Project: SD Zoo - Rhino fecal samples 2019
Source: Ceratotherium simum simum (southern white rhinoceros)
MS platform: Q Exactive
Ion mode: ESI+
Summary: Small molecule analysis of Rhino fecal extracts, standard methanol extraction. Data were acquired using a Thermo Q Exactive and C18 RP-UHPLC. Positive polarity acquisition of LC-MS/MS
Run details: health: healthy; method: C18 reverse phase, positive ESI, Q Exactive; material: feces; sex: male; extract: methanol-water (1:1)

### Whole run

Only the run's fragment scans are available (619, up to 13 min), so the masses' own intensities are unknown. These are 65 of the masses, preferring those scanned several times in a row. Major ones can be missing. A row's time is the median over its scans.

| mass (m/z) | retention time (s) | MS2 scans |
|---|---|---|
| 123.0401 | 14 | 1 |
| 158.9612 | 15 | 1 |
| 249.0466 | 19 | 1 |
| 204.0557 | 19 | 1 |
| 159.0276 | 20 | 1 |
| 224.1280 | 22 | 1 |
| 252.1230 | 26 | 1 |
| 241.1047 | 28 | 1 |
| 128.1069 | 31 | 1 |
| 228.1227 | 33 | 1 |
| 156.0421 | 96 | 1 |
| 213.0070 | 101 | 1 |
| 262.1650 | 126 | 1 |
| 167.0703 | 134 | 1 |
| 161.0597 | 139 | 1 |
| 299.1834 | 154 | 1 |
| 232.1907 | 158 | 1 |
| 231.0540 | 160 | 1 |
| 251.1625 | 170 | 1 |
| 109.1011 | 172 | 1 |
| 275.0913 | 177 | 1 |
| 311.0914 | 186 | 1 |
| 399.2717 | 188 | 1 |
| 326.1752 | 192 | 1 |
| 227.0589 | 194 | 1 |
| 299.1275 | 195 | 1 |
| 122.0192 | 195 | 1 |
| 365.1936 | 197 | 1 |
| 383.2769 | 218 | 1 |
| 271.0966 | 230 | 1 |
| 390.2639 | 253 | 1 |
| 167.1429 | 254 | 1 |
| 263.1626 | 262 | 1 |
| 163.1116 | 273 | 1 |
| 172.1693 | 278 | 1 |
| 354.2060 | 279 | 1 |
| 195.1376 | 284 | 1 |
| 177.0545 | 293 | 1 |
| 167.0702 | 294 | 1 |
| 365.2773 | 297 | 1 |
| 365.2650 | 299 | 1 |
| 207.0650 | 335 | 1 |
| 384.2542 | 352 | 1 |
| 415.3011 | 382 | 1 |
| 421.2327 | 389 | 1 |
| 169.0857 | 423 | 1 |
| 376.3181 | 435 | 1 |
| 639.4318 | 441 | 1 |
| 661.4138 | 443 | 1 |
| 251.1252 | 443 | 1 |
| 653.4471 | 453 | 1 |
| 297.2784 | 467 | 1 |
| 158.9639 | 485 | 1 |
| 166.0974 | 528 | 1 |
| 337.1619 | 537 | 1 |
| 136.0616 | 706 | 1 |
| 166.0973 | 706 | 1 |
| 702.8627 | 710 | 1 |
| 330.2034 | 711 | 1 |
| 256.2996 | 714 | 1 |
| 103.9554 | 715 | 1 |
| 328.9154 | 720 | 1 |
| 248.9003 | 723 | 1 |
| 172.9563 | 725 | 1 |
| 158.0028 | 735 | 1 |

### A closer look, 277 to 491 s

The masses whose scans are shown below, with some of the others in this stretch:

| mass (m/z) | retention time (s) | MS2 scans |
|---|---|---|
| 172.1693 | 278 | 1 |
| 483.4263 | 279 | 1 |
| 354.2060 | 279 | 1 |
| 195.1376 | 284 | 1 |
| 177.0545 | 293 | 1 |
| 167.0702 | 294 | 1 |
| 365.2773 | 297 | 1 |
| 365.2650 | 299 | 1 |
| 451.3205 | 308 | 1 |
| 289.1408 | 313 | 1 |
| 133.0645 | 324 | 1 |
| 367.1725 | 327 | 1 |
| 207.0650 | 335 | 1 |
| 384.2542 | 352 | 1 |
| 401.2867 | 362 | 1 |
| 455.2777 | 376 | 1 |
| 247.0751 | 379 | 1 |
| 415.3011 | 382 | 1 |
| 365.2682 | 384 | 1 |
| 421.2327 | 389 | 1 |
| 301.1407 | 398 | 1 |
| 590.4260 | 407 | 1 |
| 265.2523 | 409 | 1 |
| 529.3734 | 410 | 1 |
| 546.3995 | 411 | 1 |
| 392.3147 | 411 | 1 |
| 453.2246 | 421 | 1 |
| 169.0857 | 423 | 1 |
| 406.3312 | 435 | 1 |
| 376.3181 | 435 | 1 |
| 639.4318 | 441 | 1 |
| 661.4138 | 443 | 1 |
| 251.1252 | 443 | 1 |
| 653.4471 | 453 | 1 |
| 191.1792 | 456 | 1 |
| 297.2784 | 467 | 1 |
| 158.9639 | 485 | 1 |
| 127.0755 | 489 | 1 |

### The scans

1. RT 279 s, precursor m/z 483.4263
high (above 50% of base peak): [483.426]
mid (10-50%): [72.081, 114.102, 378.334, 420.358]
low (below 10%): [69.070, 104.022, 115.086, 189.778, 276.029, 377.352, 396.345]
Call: Ion C27H55N4O3+, likely [M+H]+ of C27H54N4O3; structure open. Estimated probability 0.92.
Peak formulas, by exact mass:
  69.070 C5H9+
  72.081 C4H10N+
  114.102 C5H12N3+
  115.086 C5H11N2O+
  377.352 C24H45N2O+
  378.334 C22H42N4O+•
  420.358 C25H46N3O2+
  483.426 precursor
Possible structures for C27H54N4O3 [M+H]+ (probability):
  N=C(N)NCCCCNC(=O)CCCCCCCCCCCCCCCCCCCCC(=O)O (in silico): 13%
  CN(C)C(=N)NCCCCNC(=O)CCCCCCCCCCCCCCCCCCC(=O)O (in silico): 8%
  none of these: 79%

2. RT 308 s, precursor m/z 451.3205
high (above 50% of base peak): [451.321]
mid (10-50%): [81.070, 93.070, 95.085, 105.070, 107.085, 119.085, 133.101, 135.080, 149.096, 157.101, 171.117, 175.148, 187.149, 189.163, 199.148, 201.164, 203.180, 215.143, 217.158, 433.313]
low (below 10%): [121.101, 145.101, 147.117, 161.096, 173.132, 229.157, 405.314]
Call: Composition C30H43O3+; not identified further. Estimated probability 1.00. Class: Prenol lipids.
Peak formulas, by exact mass:
  81.070 C6H9+
  93.070 C7H9+
  95.085 C7H11+
  105.070 C8H9+
  107.085 C8H11+
  119.085 C9H11+
  121.101 C9H13+
  133.101 C10H13+
  135.080 C9H11O+
  145.101 C11H13+
  147.117 C11H15+
  149.096 C10H13O+
  157.101 C12H13+
  161.096 C11H13O+
  171.117 C13H15+
  173.132 C13H17+
  175.148 C13H19+
  187.149 C14H19+
  189.163 C14H21+
  199.148 C15H19+
  201.164 C15H21+
  203.180 C15H23+
  215.143 C15H19O+
  217.158 C15H21O+
  405.314 C29H41O+ (loss of CH2O2)
  451.321 precursor

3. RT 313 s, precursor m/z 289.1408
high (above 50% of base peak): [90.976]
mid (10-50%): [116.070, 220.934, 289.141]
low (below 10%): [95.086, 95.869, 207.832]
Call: Tentative composition C15H22NaO4+. Another ion of the same compound would help confirm this. Some main peaks are unassigned, so the spectrum may be mixed.

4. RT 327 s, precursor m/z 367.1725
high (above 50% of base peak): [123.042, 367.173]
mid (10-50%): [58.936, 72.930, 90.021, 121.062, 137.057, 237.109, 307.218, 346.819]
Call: Tentative composition C17H28NaO7+. The call may need more than this one scan. Estimated probability 0.66.
Peak formulas, by exact mass:
  121.062 C6H10NaO+
  123.042 C5H8NaO2+
  137.057 C6H10NaO2+
  237.109 C11H18NaO4+
  367.173 precursor

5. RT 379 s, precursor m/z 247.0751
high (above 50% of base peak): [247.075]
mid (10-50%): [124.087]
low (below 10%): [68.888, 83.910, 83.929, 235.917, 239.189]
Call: Tentative formulas, best first: C12H12ClN4+, score 0.10.

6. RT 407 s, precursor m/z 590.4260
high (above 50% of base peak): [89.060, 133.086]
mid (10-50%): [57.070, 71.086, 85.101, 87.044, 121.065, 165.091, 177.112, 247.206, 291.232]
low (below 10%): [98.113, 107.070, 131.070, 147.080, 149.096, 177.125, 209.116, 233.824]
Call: Ion C31H60NO9+, likely [M+NH4]+ of C31H56O9; structure open. Estimated probability 0.98. Class: Phenol ethers.
Peak formulas, by exact mass:
  57.070 C4H9+
  71.086 C5H11+
  85.101 C6H13+
  87.044 C4H7O2+
  107.070 C4H11O3+
  121.065 C8H9O+
  131.070 C6H11O3+
  147.080 C10H11O+
  149.096 C10H13O+
  165.091 C10H13O2+
  247.206 C17H27O+
  291.232 C19H31O2+
Possible structures for C31H56O9 [M+NH4]+ (probability):
  CCCCCCCCCc1ccc(OCCOCCOCCOCCOCCOCCOCCOCCO)cc1: 42%
  CCCCCCC(C)(C)c1ccc(OCCOCCOCCOCCOCCOCCOCCOCCO)cc1: 7%
  CCC(C)CCC(CC)c1ccc(OCCOCCOCCOCCOCCOCCOCCOCCO)cc1: 3%
  none of these: 48%

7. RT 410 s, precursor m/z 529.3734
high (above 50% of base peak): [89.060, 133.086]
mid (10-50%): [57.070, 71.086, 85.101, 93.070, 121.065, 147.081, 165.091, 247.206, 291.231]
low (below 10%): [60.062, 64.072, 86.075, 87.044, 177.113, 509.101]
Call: Ion C29H53O8+, likely [M+H]+ of C29H52O8; structure open. Estimated probability 0.98. Class: Phenol ethers.
Peak formulas, by exact mass:
  57.070 C4H9+
  71.086 C5H11+
  85.101 C6H13+
  87.044 C4H7O2+
  93.070 C7H9+
  121.065 C8H9O+
  147.081 C10H11O+
  165.091 C10H13O2+
  247.206 C17H27O+
  291.231 C19H31O2+
Possible structures for C29H52O8 [M+H]+ (probability):
  CCCCCCCCCc1ccc(OCCOCCOCCOCCOCCOCCOCCO)cc1: 43%
  CCCCCCC(C)(C)c1ccc(OCCOCCOCCOCCOCCOCCOCCO)cc1: 5%
  CCCCCCCCCc1ccccc1OCCOCCOCCOCCOCCOCCOCCO: 3%
  none of these: 49%

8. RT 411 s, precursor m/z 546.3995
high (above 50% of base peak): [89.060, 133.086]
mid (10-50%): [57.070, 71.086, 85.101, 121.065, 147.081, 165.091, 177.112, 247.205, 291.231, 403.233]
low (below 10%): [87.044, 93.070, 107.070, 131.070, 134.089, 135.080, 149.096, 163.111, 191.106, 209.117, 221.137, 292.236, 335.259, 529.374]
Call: Elutes with scan 7, and together they fit one molecule, C29H52O8, as [M+H]+ there and [M+NH4]+ here. Tentatively CCCCCCCCCc1ccc(OCCOCCOCCOCCOCCOCCOCCO)cc1 or a related isomer (C29H52O8, [M+NH4]+). Estimated probability 0.52. Class: Benzene and substituted derivatives.
Peak formulas, by exact mass:
  57.070 C4H9+
  71.086 C5H11+
  85.101 C6H13+
  87.044 C4H7O2+
  93.070 C7H9+
  121.065 C8H9O+
  147.081 C10H11O+
  165.091 C10H13O2+
  209.117 C12H17O3+
  247.205 C17H27O+
  291.231 C19H31O2+
  403.233 C20H35O8+
  529.374 C29H53O8+ (loss of NH3)
Possible structures for C29H52O8 [M+NH4]+ (probability):
  CCCCCCCCCc1ccc(OCCOCCOCCOCCOCCOCCOCCO)cc1: 22%
  CCCCCCC(C)(C)c1ccc(OCCOCCOCCOCCOCCOCCOCCO)cc1: 18%
  none of these: 60%

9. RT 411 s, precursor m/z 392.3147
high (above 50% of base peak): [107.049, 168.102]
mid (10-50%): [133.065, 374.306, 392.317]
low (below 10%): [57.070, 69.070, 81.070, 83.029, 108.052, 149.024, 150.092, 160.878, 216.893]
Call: Ion C24H42NO3+, likely [M+H]+ of C24H41NO3; structure open. Estimated probability 0.98. Class: Benzene and substituted derivatives.
Peak formulas, by exact mass:
  57.070 C4H9+
  69.070 C5H9+
  81.070 C6H9+
  107.049 C7H7O+
  133.065 C9H9O+
  149.024 C8H5O3+
  150.092 C9H12NO+
  168.102 C9H14NO2+
  374.306 C24H40NO2+ (loss of H2O)
  392.317 precursor
Possible structures for C24H41NO3 [M+H]+ (probability):
  CCCCCCCCCCCCCCC(=O)NC(CO)Cc1ccc(O)cc1 (in silico): 16%
  none of these: 84%

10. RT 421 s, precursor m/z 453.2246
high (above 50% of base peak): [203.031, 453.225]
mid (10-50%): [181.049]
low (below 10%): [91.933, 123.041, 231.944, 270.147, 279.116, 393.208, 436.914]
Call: Ion C25H34NaO6+, likely [M+Na]+ of C25H34O6; structure open. Estimated probability 0.97.
Peak formulas, by exact mass:
  123.041 C5H8NaO2+
  181.049 C9H9O4+
  203.031 C9H8NaO4+
  453.225 precursor
Possible structures for C25H34O6 [M+Na]+ (probability):
  Myrothecisin C, CC(=O)OC1CC=C2C(CCC(C)C2(C)Cc2c(O)cc(CO)c(C=O)c2O)C1(C)C: 16%
  Stachybotrysin B, CC(=O)OC1CCC2(C)C(CCC(C)C23Cc2c(O)cc(CO)c(C=O)c2O3)C1(C)C: 9%
  Hongoquercin B, CC(=O)OC1CCC2(C)C3Cc4c(cc(C)c(C(=O)O)c4O)OC3(C)CCC2C1(C)C: 5%
  none of these: 70%

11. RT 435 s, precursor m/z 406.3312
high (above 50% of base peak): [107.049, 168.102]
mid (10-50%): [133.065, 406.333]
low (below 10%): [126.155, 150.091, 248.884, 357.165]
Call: Ion C25H44NO3+, likely [M+H]+ of C25H43NO3; structure open. Estimated probability 1.00. Class: Benzene and substituted derivatives.
Peak formulas, by exact mass:
  107.049 C7H7O+
  133.065 C9H9O+
  150.091 C9H12NO+
  168.102 C9H14NO2+
  406.333 precursor
Possible structures for C25H43NO3 [M+H]+ (probability):
  CCCCCCCCCCCCCCCC(=O)NC(CO)Cc1ccc(O)cc1 (in silico): 17%
  none of these: 83%

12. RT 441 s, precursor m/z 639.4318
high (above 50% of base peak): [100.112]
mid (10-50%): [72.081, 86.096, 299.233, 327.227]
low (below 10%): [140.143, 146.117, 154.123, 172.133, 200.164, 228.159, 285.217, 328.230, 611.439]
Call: Ion C33H59N4O8+, likely [M+H]+ of C33H58N4O8; structure open. Estimated probability 0.98. Class: Peptidomimetics.
Peak formulas, by exact mass:
  72.081 C4H10N+
  86.096 C5H12N+
  100.112 C6H14N+
  172.133 C9H18NO2+
  228.159 C12H22NO3+
  285.217 C15H29N2O3+
  299.233 C16H31N2O3+
  327.227 C17H31N2O4+
  611.439 C32H59N4O7+ (loss of CO)

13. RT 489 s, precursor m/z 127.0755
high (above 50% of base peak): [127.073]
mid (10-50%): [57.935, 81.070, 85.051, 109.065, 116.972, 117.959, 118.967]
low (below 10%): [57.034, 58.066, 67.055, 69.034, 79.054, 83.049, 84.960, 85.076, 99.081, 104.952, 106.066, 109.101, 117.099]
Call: Losses from the precursor: H2O to 109.065, CO to 99.081, CH2O2 to 81.070, C2H4O2 to 67.055. By mass alone: 109.065 C7H9O+, 99.081 C6H11O+, 85.076 C4H9N2+, 83.049 C5H7O+, 81.070 C6H9+, 79.054 C6H7+, 67.055 C5H7+, 58.066 C3H8N+.

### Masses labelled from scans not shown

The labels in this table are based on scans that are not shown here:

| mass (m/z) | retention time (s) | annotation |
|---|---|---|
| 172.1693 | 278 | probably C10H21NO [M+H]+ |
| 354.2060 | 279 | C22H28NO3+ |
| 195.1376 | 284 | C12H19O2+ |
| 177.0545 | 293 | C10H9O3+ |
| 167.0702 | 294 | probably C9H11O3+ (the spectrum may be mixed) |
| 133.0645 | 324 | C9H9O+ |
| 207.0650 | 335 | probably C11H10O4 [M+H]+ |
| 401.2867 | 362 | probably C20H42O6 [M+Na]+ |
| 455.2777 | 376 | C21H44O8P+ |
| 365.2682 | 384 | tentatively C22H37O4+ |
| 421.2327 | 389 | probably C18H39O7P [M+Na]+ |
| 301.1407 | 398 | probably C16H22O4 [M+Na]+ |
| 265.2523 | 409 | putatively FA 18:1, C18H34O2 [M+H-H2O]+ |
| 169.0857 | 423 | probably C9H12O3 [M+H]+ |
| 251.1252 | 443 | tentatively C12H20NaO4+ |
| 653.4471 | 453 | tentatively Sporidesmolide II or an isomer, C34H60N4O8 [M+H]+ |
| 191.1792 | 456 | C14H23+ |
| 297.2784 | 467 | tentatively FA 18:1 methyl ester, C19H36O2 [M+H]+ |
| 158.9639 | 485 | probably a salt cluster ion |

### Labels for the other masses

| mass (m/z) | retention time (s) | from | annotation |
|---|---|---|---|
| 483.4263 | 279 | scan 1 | probably C27H54N4O3 [M+H]+ |
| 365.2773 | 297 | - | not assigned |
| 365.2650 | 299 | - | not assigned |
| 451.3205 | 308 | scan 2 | C30H43O3+ |
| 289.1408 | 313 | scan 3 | tentatively C15H22NaO4+ (the spectrum may be mixed) |
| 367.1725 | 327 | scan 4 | tentatively C17H28NaO7+ |
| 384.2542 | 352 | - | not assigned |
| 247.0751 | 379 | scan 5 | not assigned |
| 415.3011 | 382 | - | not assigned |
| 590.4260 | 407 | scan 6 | probably C31H56O9 [M+NH4]+, in a PEG-type series, so probably a contaminant |
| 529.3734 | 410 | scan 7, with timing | probably [M+H]+ of the molecule that gives 546.3995 (tentatively CCCCCCCCCc1ccc(OCCOCCOCCOCCOCCOCCOCCO)cc1 or an isomer), usually a lab contaminant |
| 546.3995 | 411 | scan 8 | tentatively CCCCCCCCCc1ccc(OCCOCCOCCOCCOCCOCCOCCO)cc1 or an isomer, C29H52O8 [M+NH4]+, usually a lab contaminant |
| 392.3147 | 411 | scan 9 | probably C24H41NO3 [M+H]+ |
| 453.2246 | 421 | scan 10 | probably C25H34O6 [M+Na]+ |
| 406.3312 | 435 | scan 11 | probably C25H43NO3 [M+H]+ |
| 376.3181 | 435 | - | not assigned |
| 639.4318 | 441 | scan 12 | probably C33H58N4O8 [M+H]+ |
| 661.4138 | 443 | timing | probably [M+Na]+ of the molecule that gives 639.4318 (C33H58N4O8) |
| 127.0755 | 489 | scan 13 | not assigned |

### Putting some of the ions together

- At 411 s, 2 masses probably come from one molecule, tentatively CCCCCCCCCc1ccc(OCCOCCOCCOCCOCCOCCOCCO)cc1 or an isomer (C29H52O8), usually a lab contaminant: 546.3995 [M+NH4]+ and 529.3734 [M+H]+.
- At 441 s, 2 masses probably come from one molecule, C33H58N4O8: 639.4318 [M+H]+ and 661.4138 [M+Na]+.